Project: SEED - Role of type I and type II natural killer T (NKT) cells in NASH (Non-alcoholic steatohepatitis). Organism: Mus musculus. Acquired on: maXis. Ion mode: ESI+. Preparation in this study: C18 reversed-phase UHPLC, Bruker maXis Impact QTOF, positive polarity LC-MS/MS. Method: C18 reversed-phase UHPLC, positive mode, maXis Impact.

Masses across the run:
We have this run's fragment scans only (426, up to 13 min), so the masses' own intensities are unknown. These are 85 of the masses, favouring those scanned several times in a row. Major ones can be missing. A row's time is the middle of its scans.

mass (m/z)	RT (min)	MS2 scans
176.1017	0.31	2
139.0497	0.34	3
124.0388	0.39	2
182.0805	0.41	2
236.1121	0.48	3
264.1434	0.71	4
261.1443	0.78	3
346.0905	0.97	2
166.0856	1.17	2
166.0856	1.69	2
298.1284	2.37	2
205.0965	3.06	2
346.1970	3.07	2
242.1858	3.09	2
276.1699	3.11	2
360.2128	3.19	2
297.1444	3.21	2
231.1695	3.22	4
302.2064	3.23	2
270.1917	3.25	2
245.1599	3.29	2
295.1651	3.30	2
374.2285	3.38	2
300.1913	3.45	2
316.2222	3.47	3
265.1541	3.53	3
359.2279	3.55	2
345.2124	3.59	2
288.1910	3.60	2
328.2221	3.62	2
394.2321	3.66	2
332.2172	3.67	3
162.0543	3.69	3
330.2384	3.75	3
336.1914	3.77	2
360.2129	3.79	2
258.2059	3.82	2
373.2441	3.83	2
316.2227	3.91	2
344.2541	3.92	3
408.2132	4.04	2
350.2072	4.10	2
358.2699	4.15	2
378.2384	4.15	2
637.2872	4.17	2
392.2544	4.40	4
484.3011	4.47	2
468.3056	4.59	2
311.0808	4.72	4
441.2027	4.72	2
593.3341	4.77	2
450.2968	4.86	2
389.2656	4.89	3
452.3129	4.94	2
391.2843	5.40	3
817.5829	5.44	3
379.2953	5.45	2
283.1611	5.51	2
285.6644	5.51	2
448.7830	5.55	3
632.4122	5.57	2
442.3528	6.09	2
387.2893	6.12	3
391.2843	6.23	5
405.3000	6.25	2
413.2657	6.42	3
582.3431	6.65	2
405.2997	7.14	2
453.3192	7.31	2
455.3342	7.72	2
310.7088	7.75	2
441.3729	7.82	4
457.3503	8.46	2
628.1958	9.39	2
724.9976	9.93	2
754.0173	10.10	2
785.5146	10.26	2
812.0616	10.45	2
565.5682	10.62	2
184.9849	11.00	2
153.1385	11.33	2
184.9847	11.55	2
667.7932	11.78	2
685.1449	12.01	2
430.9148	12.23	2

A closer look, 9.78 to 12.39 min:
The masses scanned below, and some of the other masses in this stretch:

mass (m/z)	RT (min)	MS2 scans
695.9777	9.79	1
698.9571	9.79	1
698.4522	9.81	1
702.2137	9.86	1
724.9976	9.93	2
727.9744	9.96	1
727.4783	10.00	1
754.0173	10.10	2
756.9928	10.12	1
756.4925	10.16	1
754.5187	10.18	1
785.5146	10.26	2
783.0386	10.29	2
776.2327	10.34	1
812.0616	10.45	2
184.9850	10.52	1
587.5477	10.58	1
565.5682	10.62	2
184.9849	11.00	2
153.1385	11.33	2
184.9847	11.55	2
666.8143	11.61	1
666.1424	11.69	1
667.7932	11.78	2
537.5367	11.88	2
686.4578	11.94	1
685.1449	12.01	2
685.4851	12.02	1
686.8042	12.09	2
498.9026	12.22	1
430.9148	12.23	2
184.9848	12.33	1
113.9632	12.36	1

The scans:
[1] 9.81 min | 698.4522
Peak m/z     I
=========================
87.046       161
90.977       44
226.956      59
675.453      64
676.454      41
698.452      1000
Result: Reads as siloxane background ion. This scan alone may not settle the call. Estimated probability 0.93.

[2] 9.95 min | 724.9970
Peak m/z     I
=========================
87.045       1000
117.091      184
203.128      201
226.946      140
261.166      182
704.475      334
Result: Fragments with one fitting formula: 117.091 C6H13O2+, 87.045 C4H7O2+. No formula scored well. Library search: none.

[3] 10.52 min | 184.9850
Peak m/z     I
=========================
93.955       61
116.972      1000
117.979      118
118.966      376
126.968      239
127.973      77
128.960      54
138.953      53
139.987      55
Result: Reads as inorganic or metal-containing ion. Estimated probability 0.80.

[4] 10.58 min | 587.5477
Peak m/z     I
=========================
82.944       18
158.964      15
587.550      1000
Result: Composition C36H72N2NaO2+; not identified further. This ion alone may not settle the call.

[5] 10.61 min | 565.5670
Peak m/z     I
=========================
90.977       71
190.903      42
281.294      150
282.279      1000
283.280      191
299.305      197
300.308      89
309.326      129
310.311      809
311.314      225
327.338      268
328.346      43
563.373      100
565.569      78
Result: Ion formula probably C36H73N2O2+. This spectrum alone may not be enough to confirm it. Estimated probability 0.80.
Chance of each structure for C36H72N2O2 [M+H]+:
N-[2-(hexadecanoylamino)ethyl]octadecanamide, CCCCCCCCCCCCCCCCCC(=O)NCCNC(=O)CCCCCCCCCCCCCCC: 0.11
CCCCCCCCCCCCCCCC(=O)NCCN(CC)C(=O)CCCCCCCCCCCCCCC (in silico): 0.05
other: 0.84
Peaks:
281.294 C18H37N2+
282.279 C18H36NO+
299.305 C18H39N2O+
309.326 C20H41N2+
310.311 C20H40NO+
565.569 precursor

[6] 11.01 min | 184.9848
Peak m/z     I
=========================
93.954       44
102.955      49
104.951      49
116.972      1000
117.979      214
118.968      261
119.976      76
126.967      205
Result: Reads as inorganic or metal-containing ion. Estimated probability 0.80.

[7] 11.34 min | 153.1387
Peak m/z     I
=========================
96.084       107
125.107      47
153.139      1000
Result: Composition C9H17N2+; not identified further. This scan alone may not settle the call.

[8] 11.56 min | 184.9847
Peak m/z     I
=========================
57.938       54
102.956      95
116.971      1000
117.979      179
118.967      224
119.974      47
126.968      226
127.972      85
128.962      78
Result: Reads as inorganic or metal-containing ion. Estimated probability 0.80.

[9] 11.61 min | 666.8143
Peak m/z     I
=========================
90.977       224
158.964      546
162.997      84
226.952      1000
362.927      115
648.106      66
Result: Reads as inorganic or metal-containing ion. Estimated probability 0.80.

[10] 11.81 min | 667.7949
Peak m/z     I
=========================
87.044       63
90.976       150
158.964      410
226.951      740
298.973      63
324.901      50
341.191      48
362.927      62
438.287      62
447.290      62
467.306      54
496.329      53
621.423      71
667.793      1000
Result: Reads as inorganic or metal-containing ion. Estimated probability 0.80.

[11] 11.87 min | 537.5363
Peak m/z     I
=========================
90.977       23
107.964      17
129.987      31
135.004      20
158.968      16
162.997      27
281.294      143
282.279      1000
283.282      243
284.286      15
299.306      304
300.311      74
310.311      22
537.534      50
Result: [M+H]+ of C34H68N2O2; a weak lead is N-[2-(hexadecanoylamino)ethyl]hexadecanamide, CCCCCCCCCCCCCCCC(=O)NCCNC(=O)CCCCCCCCCCCCCCC or something close to it. Estimated probability 0.68.
Peaks:
281.294 C18H37N2+
282.279 C18H36NO+
299.306 C18H39N2O+
537.534 precursor

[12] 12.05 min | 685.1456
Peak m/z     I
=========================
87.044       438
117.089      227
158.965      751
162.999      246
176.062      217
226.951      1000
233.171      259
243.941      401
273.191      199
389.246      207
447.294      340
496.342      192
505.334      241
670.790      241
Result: Reads as inorganic or metal-containing ion. This scan alone may not settle the call. Estimated probability 0.77.

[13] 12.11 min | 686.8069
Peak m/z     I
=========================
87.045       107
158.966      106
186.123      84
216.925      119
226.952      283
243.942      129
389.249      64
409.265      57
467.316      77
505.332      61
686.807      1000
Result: Reads as inorganic or metal-containing ion. Estimated probability 0.80.

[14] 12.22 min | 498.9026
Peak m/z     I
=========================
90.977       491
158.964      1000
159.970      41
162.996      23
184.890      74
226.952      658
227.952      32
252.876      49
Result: Reads as salt cluster ion. Estimated probability 0.96.

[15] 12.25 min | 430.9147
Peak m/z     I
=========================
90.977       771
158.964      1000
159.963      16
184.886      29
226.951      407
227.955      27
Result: Reads as salt cluster ion. Estimated probability 0.84.

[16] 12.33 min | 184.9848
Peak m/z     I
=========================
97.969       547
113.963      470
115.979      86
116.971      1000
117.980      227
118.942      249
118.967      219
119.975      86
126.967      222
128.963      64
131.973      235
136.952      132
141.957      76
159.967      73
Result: Reads as inorganic or metal-containing ion. This scan alone may not settle the call. Estimated probability 0.77.

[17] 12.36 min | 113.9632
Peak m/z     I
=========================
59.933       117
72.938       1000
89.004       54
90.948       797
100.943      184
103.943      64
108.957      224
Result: Reads as inorganic or metal-containing ion. Estimated probability 0.80.

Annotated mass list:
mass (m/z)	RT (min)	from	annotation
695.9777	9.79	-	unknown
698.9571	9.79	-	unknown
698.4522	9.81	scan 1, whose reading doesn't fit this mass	unknown
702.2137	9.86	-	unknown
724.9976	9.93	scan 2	unknown
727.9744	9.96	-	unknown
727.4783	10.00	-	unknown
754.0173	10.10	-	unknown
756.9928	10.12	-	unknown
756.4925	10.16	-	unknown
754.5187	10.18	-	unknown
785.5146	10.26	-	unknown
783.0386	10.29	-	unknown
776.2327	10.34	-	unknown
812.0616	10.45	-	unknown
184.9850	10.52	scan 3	probably an inorganic or metal-containing ion
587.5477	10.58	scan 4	probably C36H72N2NaO2+
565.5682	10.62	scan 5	tentatively C36H73N2O2+
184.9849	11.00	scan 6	probably an inorganic or metal-containing ion
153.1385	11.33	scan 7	probably C9H17N2+
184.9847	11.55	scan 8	probably an inorganic or metal-containing ion
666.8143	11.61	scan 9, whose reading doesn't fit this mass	unknown
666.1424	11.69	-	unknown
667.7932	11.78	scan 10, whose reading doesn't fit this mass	unknown
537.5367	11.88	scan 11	tentatively N-[2-(hexadecanoylamino)ethyl]hexadecanamide or an isomer, C34H68N2O2 [M+H]+, usually a lab contaminant
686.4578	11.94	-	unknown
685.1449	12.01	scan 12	probably an inorganic or metal-containing ion
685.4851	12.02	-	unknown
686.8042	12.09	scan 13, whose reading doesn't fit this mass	unknown
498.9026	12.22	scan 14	probably a salt cluster ion
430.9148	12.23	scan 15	probably a salt cluster ion
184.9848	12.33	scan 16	probably an inorganic or metal-containing ion
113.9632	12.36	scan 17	probably an inorganic or metal-containing ion